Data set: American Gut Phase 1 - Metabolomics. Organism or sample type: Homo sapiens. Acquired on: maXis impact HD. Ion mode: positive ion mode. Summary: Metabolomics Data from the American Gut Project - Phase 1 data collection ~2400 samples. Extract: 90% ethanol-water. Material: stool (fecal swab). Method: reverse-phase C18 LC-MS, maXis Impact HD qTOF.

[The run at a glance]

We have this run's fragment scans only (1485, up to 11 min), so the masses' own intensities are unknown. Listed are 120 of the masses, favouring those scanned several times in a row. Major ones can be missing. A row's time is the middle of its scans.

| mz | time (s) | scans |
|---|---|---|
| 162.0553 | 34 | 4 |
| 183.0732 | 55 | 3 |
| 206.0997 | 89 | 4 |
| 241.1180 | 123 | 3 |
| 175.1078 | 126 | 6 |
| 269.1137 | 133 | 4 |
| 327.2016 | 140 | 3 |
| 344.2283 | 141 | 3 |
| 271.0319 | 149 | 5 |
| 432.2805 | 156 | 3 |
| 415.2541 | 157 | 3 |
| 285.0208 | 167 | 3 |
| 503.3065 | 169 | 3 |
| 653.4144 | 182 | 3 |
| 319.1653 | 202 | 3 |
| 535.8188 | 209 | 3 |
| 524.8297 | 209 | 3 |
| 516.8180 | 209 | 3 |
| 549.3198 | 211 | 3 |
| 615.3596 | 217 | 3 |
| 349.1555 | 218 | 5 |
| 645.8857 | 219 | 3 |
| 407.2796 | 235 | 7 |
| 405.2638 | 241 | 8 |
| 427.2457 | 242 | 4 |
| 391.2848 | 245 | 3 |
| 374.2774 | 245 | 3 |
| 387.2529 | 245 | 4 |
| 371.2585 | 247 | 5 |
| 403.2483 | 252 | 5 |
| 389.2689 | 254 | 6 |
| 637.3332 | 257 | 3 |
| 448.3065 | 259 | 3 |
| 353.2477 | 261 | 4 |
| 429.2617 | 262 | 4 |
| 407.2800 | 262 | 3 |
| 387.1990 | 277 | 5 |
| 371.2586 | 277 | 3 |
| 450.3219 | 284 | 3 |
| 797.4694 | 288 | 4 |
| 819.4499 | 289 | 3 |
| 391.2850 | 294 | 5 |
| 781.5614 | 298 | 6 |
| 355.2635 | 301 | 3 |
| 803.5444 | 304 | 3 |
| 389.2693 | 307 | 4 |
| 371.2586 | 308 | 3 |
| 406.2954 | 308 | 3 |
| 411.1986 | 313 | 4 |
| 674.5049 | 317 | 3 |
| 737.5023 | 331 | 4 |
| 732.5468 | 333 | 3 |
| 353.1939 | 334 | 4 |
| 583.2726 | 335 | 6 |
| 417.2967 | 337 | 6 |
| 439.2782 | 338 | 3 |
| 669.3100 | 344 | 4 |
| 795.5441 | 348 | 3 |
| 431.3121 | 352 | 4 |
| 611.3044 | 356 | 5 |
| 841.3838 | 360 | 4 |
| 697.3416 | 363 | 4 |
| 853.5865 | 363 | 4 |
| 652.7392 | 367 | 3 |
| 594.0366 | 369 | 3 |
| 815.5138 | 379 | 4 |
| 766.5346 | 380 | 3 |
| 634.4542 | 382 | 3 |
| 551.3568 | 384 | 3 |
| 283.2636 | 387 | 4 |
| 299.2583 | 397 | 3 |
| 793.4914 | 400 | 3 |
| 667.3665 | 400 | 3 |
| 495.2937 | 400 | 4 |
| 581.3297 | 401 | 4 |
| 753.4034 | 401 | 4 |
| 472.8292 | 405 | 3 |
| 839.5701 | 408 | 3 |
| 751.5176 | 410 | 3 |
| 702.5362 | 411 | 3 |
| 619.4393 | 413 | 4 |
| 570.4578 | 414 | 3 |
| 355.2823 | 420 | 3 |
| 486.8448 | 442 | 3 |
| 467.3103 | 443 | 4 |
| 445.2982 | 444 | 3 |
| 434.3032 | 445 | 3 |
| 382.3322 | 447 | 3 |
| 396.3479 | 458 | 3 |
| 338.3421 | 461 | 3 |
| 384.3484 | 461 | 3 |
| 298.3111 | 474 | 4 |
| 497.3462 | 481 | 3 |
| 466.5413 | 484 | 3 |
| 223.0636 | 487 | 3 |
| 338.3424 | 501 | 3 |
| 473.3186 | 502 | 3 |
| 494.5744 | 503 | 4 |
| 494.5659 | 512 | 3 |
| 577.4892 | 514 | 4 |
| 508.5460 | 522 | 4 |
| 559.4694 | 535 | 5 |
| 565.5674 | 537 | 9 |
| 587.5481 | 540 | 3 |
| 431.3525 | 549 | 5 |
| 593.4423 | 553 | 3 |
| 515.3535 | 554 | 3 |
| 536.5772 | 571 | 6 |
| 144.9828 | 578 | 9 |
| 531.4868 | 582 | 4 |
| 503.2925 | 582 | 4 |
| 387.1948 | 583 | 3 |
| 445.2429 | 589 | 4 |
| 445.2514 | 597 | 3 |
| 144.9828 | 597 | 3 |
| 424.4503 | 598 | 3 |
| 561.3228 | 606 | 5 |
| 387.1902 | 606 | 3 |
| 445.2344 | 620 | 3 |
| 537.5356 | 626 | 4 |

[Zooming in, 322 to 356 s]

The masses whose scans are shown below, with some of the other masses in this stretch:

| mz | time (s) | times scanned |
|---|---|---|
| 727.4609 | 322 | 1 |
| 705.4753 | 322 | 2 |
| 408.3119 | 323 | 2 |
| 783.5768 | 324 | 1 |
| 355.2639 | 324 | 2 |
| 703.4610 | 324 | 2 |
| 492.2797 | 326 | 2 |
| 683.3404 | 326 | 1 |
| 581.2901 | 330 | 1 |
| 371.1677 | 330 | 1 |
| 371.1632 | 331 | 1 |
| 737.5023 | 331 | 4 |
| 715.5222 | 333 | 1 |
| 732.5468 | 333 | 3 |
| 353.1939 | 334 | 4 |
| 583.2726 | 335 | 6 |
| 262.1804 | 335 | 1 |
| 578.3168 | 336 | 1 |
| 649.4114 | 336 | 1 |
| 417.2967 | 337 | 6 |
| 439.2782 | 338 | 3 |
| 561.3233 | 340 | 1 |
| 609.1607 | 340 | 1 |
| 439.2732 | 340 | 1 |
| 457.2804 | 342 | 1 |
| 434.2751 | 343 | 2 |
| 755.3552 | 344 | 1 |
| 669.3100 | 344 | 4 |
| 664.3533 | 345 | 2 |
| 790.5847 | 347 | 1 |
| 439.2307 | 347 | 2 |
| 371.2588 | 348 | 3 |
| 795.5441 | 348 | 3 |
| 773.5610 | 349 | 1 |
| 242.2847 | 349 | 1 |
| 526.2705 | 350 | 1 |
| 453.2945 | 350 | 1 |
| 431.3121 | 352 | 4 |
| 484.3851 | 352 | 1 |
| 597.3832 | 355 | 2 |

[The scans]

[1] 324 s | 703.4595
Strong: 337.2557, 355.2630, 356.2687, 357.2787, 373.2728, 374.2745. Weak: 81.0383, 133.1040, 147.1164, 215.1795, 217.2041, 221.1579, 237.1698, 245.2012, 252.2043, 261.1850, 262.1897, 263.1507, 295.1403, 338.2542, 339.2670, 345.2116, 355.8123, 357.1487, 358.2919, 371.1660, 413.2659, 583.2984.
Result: Low-mass fragments fit 147.1164 C11H15+. No confident formula. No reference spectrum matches.

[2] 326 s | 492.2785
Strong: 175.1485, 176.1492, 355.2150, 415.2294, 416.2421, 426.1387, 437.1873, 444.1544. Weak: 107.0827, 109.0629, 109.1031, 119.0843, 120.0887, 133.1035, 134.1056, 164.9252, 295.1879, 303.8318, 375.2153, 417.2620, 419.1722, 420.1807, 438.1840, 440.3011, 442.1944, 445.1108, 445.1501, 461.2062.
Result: C23H42NO10+; most likely C23H38O10 as [M+NH4]+. No structure assigned. This scan alone may not settle the call. Estimated probability 0.86.
Peak formulas, by exact mass:
416.2421 C21H36O8+•
415.2294 C21H35O8+ (C2H7NO2 lost)
375.2153 C22H31O5+
355.2150 C22H29NO3+•
175.1485 C13H19+
119.0843 C9H11+

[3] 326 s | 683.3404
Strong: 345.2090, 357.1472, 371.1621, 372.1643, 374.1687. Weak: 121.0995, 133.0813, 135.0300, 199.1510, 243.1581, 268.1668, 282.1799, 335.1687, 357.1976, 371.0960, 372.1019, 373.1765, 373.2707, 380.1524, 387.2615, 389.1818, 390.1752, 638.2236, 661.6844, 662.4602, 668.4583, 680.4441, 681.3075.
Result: Tentatively Natamycin, CC1CC=CC=CC=CC=CC(OC2OC(C)C(O)C(N)C2O)CC2OC(O)(CC(O)CC3OC3C=CC(=O)O1)CC(O)C2C(=O)O (C33H47NO13, [M+NH4]+). This scan alone may not settle the call. Estimated probability 0.55.
Peak formulas, by exact mass:
390.1752 C17H28NO9+
380.1524 C15H26NO10+
374.1687 C16H26N2O8+•
373.1765 C20H25N2O5+
372.1019 C26H14NO2+
371.1621 C25H23O3+
371.0960 C16H19O10+
357.1472 C24H21O3+
345.2090 C24H27NO+•
335.1687 C15H27O8+
268.1668 C15H24O4+•
243.1581 C13H23O4+
Ranked candidates for C33H47NO13 [M+NH4]+:
Natamycin, CC1CC=CC=CC=CC=CC(OC2OC(C)C(O)C(N)C2O)CC2OC(O)(CC(O)CC3OC3C=CC(=O)O1)CC(O)C2C(=O)O 0.55
none of these 0.45

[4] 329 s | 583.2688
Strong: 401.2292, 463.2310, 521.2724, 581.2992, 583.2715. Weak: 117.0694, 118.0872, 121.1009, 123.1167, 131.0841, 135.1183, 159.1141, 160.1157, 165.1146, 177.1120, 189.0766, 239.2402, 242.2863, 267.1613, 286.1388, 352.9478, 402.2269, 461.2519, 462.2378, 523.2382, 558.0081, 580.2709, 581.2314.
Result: Best ion formula, uncertain: C27H44NaO12+. This scan alone may not settle the call.

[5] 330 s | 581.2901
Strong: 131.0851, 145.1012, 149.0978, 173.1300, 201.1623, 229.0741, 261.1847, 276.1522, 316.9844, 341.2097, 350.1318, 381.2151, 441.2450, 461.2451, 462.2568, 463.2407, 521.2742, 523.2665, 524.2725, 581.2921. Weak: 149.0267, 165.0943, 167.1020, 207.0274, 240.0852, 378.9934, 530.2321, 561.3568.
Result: Best ion formula, uncertain: C28H46NaO11+. This scan alone may not settle the call.

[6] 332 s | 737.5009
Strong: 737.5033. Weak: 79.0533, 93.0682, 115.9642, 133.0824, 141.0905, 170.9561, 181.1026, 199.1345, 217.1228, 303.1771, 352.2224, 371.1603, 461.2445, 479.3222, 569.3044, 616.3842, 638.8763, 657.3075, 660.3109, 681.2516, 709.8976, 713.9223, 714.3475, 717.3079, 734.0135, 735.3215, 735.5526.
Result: The ion is C36H74NaO13+. This ion alone may not settle the call.

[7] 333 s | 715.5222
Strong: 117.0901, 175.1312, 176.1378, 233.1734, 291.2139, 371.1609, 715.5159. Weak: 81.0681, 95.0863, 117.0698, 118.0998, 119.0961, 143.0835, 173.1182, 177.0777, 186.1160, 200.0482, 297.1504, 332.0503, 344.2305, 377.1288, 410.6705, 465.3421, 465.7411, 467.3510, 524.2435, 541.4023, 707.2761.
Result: The ion is C36H75O13+. This scan alone may not settle the call.

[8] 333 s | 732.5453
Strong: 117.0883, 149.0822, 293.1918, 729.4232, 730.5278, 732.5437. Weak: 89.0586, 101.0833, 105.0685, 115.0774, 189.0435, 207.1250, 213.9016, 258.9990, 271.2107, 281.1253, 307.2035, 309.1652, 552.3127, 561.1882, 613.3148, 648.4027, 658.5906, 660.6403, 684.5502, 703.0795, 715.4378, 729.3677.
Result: Best ion formula, uncertain: C36H78NO13+. This scan alone may not settle the call.

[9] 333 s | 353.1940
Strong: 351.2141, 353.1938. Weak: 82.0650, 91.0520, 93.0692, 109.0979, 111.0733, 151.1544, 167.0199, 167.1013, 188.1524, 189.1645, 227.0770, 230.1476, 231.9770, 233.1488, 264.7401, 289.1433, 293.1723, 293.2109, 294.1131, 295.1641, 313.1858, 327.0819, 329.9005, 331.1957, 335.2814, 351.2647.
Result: The ion is C17H30NaO6+. This scan alone may not settle the call.

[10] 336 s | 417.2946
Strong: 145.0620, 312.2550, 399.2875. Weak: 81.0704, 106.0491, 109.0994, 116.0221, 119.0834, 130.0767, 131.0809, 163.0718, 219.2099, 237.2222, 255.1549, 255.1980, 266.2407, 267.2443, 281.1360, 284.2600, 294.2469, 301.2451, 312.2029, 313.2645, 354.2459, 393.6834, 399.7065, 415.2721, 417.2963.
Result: Best ion formula, uncertain: C21H41N2O6+. This scan alone may not settle the call.

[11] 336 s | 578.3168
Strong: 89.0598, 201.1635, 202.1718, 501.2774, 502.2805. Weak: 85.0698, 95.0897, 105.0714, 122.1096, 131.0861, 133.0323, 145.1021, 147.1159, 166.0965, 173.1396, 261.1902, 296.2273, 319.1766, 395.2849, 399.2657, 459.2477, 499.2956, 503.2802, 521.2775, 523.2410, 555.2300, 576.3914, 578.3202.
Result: Best ion formula, uncertain: C27H48NO12+. Estimated probability 0.80.
Peak formulas, by exact mass:
578.3202 C27H48NO12+ (precursor)
202.1718 C15H22+•
201.1635 C15H21+
147.1159 C11H15+
131.0861 C10H11+
89.0598 C4H9O2+

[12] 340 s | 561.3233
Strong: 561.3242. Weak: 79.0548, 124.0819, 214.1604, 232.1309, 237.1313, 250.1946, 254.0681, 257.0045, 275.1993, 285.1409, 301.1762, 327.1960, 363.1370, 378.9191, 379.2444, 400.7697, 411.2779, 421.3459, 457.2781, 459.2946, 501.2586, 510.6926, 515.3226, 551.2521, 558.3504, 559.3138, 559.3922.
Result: The ion is C26H50NaO11+. This scan alone may not settle the call.

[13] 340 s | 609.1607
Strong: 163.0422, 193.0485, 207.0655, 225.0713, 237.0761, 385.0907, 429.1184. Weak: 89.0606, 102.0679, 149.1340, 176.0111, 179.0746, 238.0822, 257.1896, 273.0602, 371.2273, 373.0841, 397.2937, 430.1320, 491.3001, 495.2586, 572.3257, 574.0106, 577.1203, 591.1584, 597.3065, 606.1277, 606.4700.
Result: Best ion formula, uncertain: C31H29O13+. Estimated probability 0.53.
Peak formulas, by exact mass:
429.1184 C22H21O9+
385.0907 C20H17O8+
273.0602 C11H13O8+
237.0761 C12H13O5+
207.0655 C11H11O4+
193.0485 C10H9O4+

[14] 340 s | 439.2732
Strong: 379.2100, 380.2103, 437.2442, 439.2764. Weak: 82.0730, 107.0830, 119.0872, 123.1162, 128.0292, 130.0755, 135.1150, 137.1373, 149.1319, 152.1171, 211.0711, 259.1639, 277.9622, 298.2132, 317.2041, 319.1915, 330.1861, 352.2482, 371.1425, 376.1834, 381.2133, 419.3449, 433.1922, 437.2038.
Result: Low-mass fragments fit 152.1171 C8H14N3+, 149.1319 C11H17+, 123.1162 C9H15+. No confident formula. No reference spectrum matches.

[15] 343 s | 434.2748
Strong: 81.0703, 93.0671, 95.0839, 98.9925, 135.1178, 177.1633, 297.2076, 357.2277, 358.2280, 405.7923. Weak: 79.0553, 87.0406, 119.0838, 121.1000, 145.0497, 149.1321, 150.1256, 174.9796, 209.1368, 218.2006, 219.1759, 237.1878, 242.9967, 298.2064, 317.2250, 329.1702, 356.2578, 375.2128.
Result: Best ion formula, uncertain: C21H40NO8+. Estimated probability 0.80.
Peak formulas, by exact mass:
357.2277 C19H33O6+ (C2H7NO2 lost)
297.2076 C20H27NO+•
209.1368 C9H21O5+
177.1633 C13H21+
149.1321 C11H17+
145.0497 C6H9O4+
121.1000 C9H13+
81.0703 C6H9+

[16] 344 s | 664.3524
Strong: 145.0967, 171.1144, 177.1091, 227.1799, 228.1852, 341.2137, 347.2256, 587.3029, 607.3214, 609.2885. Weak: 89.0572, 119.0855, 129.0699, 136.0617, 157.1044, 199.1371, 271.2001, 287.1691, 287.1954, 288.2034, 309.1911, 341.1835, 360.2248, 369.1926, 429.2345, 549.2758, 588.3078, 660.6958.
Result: Best ion formula, uncertain: C31H54NO14+. This ion alone may not settle the call. Estimated probability 0.75.
Peak formulas, by exact mass:
607.3214 C28H49NO13+•
587.3029 C29H47O12+ (C2H7NO2 lost)
549.2758 C25H43NO12+•
347.2256 C24H29NO+•
341.2137 C25H27N+•
341.1835 C17H27NO6+•
309.1911 C14H29O7+
227.1799 C17H23+
129.0699 C10H9+
119.0855 C9H11+

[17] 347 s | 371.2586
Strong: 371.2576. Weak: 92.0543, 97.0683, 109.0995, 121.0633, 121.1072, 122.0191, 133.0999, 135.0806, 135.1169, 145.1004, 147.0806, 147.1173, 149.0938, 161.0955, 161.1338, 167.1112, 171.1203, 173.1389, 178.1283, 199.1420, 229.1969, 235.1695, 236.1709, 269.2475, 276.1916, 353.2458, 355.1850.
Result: The ion is C24H35O3+.

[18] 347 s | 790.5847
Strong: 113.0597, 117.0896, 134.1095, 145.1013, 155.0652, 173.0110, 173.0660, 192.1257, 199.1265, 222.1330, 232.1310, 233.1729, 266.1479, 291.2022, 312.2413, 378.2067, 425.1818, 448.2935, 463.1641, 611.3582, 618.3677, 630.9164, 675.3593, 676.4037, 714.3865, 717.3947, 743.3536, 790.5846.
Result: Best ion formula, uncertain: C39H84NO14+. This ion alone may not settle the call. Some main peaks are unassigned, so the spectrum may be mixed.

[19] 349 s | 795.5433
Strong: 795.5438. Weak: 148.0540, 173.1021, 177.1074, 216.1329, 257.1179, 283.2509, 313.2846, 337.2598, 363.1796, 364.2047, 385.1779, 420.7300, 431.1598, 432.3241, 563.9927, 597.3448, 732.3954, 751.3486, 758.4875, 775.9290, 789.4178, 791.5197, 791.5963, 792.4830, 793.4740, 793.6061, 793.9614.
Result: Best ion formula, uncertain: C39H80NaO14+. This ion alone may not settle the call.

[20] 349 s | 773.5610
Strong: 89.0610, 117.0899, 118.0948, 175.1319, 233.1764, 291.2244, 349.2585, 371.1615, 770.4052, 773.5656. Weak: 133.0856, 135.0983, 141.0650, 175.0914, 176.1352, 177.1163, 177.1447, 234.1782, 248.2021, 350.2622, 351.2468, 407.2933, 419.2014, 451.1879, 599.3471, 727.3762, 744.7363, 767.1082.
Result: Tentatively CC(O)COC(C)COC(C)COC(C)COC(C)COC(C)COC(C)COC(C)COC(C)COC(C)COC(C)COC(C)COC(C)CO (C39H80O14, [M+H]+). This scan alone may not settle the call. Estimated probability 0.66.
Peak formulas, by exact mass:
773.5656 C39H81O14+ (precursor)
407.2933 C28H39O2+
349.2585 C18H37O6+
175.1319 C9H19O3+
133.0856 C6H13O3+
117.0899 C6H13O2+
Ranked candidates for C39H80O14 [M+H]+:
CC(O)COC(C)COC(C)COC(C)COC(C)COC(C)COC(C)COC(C)COC(C)COC(C)COC(C)COC(C)COC(C)CO 0.66
none of these 0.34

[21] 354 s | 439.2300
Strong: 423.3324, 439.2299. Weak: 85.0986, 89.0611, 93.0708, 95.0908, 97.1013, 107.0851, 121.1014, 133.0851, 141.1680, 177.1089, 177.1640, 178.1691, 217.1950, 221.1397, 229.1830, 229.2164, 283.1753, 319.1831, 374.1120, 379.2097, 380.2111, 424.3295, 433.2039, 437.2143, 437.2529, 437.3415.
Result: Best ion formula, uncertain: C21H36NaO8+. This scan alone may not settle the call.

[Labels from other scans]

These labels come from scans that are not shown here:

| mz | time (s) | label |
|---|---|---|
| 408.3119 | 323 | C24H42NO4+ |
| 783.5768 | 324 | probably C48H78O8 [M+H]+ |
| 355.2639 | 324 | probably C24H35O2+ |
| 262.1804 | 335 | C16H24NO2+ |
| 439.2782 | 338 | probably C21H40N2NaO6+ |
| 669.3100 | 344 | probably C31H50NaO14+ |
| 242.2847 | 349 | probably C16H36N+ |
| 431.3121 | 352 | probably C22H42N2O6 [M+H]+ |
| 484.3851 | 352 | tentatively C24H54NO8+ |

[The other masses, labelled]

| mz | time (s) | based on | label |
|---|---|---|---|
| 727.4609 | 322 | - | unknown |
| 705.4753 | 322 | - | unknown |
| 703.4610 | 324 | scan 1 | unknown |
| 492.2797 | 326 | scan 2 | probably C23H38O10 [M+NH4]+ |
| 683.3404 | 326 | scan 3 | tentatively Natamycin, C33H47NO13 [M+NH4]+ |
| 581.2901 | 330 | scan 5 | tentatively C28H46NaO11+ |
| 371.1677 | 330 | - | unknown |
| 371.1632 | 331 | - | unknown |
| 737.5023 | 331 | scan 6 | probably C36H74NaO13+ |
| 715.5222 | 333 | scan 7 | probably C36H75O13+ |
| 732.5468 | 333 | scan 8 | tentatively C36H78NO13+ |
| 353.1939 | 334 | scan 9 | probably C17H30NaO6+ |
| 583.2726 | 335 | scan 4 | tentatively C27H44NaO12+ |
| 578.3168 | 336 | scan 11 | tentatively C27H48NO12+ |
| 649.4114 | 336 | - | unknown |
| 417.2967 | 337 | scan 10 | tentatively C21H41N2O6+ |
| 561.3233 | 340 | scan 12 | probably C26H50NaO11+ |
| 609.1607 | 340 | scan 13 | tentatively C31H29O13+ |
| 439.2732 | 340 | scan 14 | unknown |
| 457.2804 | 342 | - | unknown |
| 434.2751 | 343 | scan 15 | tentatively C21H40NO8+ |
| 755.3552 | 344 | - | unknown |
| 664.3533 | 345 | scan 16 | tentatively C31H54NO14+ |
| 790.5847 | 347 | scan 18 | tentatively C39H84NO14+ (the spectrum may be mixed) |
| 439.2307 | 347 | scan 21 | tentatively C21H36NaO8+ |
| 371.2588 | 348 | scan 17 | probably C24H35O3+ |
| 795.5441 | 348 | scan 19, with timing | probably [M+Na]+ of the molecule that gives 773.5610 (C39H80O14), usually a lab contaminant |
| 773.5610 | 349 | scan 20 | tentatively CC(O)COC(C)COC(C)COC(C)COC(C)COC(C)COC(C)COC(C)COC(C)COC(C)COC(C)COC(C)COC(C)CO, C39H80O14 [M+H]+, usually a lab contaminant |
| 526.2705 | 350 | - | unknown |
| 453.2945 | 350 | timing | probably [M+Na]+ of the molecule that gives 431.3121 (C22H42N2O6) |
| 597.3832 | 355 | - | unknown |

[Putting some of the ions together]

- At 349 s, 2 masses probably come from one molecule, tentatively CC(O)COC(C)COC(C)COC(C)COC(C)COC(C)COC(C)COC(C)COC(C)COC(C)COC(C)COC(C)COC(C)CO (C39H80O14), usually a lab contaminant: 773.5610 [M+H]+ and 795.5441 [M+Na]+.
- At 352 s, 2 masses probably come from one molecule, C22H42N2O6: 431.3121 [M+H]+ and 453.2945 [M+Na]+.